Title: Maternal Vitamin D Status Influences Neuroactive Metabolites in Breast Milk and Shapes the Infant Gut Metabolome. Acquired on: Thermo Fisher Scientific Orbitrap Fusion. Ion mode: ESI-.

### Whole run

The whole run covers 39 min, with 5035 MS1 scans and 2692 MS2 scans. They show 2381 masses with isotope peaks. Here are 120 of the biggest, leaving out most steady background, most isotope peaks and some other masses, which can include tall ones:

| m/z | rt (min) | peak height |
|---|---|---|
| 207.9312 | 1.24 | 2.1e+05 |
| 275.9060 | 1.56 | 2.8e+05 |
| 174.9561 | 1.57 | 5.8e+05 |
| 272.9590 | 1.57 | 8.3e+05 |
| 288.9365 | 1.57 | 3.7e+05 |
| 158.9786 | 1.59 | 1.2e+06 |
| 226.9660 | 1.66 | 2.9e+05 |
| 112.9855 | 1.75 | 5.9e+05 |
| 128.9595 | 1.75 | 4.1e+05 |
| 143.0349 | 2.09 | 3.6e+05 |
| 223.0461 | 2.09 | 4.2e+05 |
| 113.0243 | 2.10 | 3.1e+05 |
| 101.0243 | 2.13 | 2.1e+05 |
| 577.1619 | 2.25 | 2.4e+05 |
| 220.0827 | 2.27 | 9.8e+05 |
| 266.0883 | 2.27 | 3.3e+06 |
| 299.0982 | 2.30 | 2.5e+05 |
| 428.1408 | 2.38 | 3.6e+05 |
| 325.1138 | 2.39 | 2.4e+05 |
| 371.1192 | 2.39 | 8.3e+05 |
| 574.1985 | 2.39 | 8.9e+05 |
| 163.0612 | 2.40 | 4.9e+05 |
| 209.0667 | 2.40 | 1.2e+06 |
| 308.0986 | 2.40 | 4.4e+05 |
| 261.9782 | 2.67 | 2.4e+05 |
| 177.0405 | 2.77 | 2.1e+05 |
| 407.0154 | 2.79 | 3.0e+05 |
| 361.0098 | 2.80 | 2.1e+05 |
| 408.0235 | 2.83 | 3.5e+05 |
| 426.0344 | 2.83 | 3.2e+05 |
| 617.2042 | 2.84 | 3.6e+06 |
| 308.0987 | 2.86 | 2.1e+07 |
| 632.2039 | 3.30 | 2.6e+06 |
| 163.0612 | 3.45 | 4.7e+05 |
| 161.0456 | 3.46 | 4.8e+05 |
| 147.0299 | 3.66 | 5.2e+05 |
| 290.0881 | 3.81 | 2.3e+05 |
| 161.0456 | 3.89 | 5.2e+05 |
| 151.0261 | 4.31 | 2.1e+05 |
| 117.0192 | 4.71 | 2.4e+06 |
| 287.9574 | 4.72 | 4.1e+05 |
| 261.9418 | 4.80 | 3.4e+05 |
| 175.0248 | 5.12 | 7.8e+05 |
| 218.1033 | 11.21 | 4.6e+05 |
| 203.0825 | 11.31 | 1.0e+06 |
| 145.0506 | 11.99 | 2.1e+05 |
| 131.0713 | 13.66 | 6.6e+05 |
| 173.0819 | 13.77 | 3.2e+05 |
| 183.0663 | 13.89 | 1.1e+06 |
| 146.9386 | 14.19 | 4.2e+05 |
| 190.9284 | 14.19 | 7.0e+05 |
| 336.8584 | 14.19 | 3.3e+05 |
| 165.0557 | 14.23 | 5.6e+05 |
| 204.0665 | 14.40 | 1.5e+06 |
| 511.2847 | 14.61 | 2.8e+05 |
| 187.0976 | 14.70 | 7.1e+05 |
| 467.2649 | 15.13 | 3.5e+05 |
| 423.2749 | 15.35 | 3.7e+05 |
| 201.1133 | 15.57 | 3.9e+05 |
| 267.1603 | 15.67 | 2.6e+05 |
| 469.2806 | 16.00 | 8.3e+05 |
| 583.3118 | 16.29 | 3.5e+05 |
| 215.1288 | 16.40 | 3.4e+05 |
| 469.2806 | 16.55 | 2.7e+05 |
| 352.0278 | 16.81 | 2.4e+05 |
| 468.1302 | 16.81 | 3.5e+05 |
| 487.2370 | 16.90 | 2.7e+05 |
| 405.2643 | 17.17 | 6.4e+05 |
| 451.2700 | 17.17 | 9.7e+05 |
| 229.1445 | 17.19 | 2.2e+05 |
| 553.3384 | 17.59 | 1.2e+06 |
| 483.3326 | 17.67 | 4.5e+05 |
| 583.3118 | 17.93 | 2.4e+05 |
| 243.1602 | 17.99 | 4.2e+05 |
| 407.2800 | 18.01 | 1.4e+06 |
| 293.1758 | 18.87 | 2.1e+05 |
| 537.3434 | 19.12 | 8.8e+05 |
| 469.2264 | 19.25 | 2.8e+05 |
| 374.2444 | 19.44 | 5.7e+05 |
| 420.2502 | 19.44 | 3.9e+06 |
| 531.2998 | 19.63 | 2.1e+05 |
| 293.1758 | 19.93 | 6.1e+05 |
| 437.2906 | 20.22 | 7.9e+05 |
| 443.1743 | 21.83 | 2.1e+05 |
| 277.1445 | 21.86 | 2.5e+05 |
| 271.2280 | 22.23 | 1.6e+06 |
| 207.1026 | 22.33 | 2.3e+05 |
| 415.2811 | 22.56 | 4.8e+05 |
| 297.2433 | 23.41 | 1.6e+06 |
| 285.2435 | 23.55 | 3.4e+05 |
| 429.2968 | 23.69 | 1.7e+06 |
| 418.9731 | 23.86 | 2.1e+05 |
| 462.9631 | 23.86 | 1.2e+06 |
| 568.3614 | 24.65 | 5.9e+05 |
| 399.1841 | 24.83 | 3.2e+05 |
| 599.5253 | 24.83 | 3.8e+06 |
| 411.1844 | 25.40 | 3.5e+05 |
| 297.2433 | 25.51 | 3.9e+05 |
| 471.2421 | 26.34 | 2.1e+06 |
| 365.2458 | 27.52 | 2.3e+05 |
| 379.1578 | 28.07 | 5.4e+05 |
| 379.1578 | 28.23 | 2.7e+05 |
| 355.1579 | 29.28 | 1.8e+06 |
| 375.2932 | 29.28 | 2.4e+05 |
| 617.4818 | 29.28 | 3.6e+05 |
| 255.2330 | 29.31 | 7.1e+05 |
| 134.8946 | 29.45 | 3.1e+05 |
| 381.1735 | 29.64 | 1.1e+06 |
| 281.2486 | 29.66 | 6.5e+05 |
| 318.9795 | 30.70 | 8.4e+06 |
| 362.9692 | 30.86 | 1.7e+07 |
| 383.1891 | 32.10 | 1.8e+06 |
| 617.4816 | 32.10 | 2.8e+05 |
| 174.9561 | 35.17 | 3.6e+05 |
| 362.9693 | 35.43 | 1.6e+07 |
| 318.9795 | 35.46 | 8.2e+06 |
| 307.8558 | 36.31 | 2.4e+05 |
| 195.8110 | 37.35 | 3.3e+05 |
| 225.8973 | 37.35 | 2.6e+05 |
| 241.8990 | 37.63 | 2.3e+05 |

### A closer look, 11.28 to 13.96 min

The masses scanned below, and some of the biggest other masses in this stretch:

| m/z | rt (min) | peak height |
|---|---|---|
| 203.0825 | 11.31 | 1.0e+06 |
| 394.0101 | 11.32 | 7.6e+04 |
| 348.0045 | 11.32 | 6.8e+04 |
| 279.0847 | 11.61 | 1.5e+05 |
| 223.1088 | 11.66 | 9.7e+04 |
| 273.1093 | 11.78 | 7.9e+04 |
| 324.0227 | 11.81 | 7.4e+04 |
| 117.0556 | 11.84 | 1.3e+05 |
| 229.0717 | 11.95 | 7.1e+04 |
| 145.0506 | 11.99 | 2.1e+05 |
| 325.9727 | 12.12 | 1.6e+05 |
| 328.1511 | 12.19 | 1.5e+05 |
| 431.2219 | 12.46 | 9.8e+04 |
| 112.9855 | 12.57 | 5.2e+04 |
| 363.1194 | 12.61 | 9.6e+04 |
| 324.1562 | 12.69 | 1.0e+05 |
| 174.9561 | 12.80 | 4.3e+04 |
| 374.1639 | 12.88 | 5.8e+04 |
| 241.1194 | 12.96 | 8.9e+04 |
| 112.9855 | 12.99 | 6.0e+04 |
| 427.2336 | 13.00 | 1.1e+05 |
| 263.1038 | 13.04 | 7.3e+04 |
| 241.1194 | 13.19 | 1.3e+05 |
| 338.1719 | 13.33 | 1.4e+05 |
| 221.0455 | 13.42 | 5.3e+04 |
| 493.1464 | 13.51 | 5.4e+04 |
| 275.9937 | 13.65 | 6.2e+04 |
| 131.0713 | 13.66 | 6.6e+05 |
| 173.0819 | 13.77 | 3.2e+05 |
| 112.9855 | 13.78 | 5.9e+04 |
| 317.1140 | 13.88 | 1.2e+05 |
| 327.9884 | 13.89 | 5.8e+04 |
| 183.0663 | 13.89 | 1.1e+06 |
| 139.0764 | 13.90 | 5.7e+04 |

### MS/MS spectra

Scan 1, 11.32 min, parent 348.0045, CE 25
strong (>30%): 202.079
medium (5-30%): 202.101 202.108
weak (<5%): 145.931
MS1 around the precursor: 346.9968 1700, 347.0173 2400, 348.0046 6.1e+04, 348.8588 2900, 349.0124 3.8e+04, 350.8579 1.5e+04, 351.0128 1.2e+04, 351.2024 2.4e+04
Candidate ion formulas, none certain: C16H12BrFNO2- 0.16.

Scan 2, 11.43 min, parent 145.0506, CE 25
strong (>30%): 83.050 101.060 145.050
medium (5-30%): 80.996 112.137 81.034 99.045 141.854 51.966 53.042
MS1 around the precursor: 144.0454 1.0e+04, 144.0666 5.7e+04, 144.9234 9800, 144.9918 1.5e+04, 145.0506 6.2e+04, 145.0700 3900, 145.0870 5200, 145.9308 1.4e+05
The ion is C6H9O4-. Estimated probability 1.00. Likely class: Fatty Acyls.
Peaks:
  81.034 C5H5O- (loss of CH2O2 + H2O)
  83.050 C5H7O- (loss of CH2O3)
  99.045 C5H7O2- (loss of CH2O2)
  101.060 C5H9O2- (loss of CO2)
  145.050 C6H9O4- (precursor)

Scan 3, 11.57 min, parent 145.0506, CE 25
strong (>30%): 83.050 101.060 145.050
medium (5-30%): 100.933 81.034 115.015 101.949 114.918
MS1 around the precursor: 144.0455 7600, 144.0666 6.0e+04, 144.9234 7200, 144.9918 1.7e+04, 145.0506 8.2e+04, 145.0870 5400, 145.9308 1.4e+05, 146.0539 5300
The ion is C6H9O4-. Estimated probability 1.00. Likely class: Fatty Acyls.
Peaks:
  81.034 C5H5O- (loss of CH2O2 + H2O)
  83.050 C5H7O- (loss of CH2O3)
  101.060 C5H9O2- (loss of CO2)
  145.050 C6H9O4- (precursor)

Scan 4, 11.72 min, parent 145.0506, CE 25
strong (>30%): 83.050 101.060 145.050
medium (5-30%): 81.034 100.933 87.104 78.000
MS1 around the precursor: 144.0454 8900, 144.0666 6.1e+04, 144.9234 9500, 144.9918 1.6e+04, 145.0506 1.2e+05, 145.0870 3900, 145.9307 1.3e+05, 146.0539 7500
The ion is C6H9O4-. Estimated probability 1.00.
Peaks:
  81.034 C5H5O- (loss of CH2O2 + H2O)
  83.050 C5H7O- (loss of CH2O3)
  101.060 C5H9O2- (loss of CO2)
  145.050 C6H9O4- (precursor)

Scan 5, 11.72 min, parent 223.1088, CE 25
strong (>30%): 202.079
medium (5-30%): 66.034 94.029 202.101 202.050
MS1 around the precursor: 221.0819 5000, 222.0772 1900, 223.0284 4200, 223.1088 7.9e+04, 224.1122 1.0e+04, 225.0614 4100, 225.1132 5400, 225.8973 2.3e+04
Unknown.

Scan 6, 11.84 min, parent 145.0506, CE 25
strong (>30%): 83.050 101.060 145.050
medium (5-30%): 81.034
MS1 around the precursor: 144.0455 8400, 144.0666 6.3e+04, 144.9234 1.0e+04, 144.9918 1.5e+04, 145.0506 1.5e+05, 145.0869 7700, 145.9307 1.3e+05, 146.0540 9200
The ion is C6H9O4-. Estimated probability 1.00.
Peaks:
  81.034 C5H5O- (loss of CH2O2 + H2O)
  83.050 C5H7O- (loss of CH2O3)
  101.060 C5H9O2- (loss of CO2)
  145.050 C6H9O4- (precursor)

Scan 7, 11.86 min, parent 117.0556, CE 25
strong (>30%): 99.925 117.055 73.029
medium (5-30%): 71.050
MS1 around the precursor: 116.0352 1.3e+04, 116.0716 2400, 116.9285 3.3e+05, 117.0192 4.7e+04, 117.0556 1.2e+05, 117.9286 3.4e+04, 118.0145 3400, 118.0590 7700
The ion is C5H9O3-. The spectrum may be mixed.

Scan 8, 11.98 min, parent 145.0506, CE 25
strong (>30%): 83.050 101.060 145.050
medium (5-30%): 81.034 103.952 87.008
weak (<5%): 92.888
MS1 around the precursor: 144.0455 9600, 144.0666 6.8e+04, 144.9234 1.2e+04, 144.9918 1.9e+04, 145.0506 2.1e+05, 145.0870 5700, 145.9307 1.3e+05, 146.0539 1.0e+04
The ion is C6H9O4-. Estimated probability 1.00. Likely class: Fatty Acyls.
Peaks:
  81.034 C5H5O- (loss of CH2O2 + H2O)
  83.050 C5H7O- (loss of CH2O3)
  87.008 C3H3O3- (loss of C3H6O)
  101.060 C5H9O2- (loss of CO2)
  145.050 C6H9O4- (precursor)

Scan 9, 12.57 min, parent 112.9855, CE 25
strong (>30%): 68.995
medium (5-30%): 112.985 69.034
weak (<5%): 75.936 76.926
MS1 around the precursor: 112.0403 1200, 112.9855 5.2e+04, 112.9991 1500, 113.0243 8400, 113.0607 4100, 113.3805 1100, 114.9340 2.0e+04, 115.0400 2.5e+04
Ion C2F3O2-, likely [M-H]- of C2HF3O2; structure open. Estimated probability 0.98.
Possible structures for C2HF3O2 [M-H]- (probability):
  Trifluoroacetic acid, O=C(O)C(F)(F)F (48%)
  2,2-difluoro-2-hydroxyacetyl fluoride, O=C(F)C(O)(F)F (10%)
  difluoromethyl carbonofluoridate, O=C(F)OC(F)F (5%)
  something else (37%)
Peaks:
  68.995 CF3- (loss of CO2)
  112.985 C2F3O2- (precursor)

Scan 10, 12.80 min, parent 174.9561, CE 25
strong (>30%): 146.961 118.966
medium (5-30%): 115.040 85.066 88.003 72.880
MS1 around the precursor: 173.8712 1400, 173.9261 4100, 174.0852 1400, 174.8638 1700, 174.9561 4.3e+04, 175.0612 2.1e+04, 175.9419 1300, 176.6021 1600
Precursor loses CO to 146.961.

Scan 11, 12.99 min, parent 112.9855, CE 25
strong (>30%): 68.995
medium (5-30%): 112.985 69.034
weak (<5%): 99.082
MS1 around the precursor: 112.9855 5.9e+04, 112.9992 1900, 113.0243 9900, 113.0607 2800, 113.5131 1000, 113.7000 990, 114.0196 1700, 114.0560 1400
Ion C2F3O2-, likely [M-H]- of C2HF3O2; structure open. Estimated probability 0.98.
Possible structures for C2HF3O2 [M-H]- (probability):
  Trifluoroacetic acid, O=C(O)C(F)(F)F (49%)
  2,2-difluoro-2-hydroxyacetyl fluoride, O=C(F)C(O)(F)F (10%)
  difluoromethyl carbonofluoridate, O=C(F)OC(F)F (5%)
  something else (36%)
Peaks:
  68.995 CF3- (loss of CO2)
  112.985 C2F3O2- (precursor)

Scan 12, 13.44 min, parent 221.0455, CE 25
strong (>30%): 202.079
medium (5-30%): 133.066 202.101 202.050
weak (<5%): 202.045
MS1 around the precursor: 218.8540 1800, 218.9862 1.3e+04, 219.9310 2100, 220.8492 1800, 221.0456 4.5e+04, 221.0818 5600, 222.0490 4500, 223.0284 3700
Best ion formula, uncertain: C11H9O5-. Some main peaks are unassigned, so the spectrum may be mixed.

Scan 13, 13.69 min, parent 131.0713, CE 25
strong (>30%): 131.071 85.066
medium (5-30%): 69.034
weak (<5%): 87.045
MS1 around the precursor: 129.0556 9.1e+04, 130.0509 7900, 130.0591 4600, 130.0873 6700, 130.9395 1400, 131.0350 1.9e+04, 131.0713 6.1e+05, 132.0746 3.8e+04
The ion is C6H11O3-. Estimated probability 1.00.
Peaks:
  69.034 C4H5O- (loss of C2H6O2)
  85.066 C5H9O- (loss of CH2O2)
  87.045 C4H7O2- (loss of C2H4O)
  131.071 C6H11O3- (precursor)

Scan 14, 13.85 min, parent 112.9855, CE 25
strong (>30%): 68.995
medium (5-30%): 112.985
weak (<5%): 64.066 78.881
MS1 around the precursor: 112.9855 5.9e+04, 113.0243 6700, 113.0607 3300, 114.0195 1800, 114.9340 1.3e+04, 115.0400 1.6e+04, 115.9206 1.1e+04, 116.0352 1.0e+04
Ion C2F3O2-, likely [M-H]- of C2HF3O2; structure open. Estimated probability 0.98. Likely class: Carboxylic acids and derivatives.
Possible structures for C2HF3O2 [M-H]- (probability):
  Trifluoroacetic acid, O=C(O)C(F)(F)F (49%)
  2,2-difluoro-2-hydroxyacetyl fluoride, O=C(F)C(O)(F)F (10%)
  difluoromethyl carbonofluoridate, O=C(F)OC(F)F (4%)
  something else (37%)
Peaks:
  68.995 CF3- (loss of CO2)
  112.985 C2F3O2- (precursor)

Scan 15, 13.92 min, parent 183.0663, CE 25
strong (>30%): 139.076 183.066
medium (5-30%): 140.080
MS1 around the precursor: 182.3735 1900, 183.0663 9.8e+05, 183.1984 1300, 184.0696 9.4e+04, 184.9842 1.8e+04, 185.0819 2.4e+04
Ion C9H11O4-, likely [M-H]- of C9H12O4; structure open. Estimated probability 0.91.
Peaks:
  139.076 C8H11O2- (loss of CO2)
  183.066 C9H11O4- (precursor)

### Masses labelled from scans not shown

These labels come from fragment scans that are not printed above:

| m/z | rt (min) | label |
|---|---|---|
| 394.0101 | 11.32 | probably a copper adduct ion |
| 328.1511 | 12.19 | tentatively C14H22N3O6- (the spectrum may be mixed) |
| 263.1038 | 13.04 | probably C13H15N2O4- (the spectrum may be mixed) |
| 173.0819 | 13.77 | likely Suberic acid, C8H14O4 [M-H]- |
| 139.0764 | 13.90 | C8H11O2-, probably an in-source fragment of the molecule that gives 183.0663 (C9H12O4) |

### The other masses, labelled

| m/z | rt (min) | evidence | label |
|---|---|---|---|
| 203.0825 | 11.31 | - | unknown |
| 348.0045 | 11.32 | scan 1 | unknown |
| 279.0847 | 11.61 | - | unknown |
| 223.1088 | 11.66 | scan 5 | unknown |
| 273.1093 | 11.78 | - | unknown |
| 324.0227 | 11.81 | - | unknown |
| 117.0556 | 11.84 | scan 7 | probably C5H9O3- (the spectrum may be mixed) |
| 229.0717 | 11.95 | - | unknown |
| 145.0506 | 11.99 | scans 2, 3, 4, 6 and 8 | C6H9O4- |
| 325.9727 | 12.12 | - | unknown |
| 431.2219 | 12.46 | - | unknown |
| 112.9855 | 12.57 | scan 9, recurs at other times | probably C2HF3O2 [M-H]- (perhaps background, or a peak's tail) |
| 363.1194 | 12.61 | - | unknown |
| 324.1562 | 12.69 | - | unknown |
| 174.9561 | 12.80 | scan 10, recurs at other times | unknown (perhaps background, or a peak's tail) |
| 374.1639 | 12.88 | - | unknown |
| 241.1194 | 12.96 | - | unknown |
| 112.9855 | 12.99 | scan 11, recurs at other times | probably C2HF3O2 [M-H]- (perhaps background, or a peak's tail) |
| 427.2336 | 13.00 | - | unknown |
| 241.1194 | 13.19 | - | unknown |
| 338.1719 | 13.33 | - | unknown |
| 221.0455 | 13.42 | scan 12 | tentatively C11H9O5- (the spectrum may be mixed) |
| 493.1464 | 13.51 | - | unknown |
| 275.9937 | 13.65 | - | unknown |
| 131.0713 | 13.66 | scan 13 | C6H11O3- |
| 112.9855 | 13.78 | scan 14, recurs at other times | probably C2HF3O2 [M-H]- (perhaps background, or a peak's tail) |
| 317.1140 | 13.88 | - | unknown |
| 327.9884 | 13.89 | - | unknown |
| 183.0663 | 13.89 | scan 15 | probably C9H12O4 [M-H]- |

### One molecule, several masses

- At 13.89 min, 2 masses probably come from one molecule, C9H12O4: 183.0663 [M-H]- and 139.0764 fragment.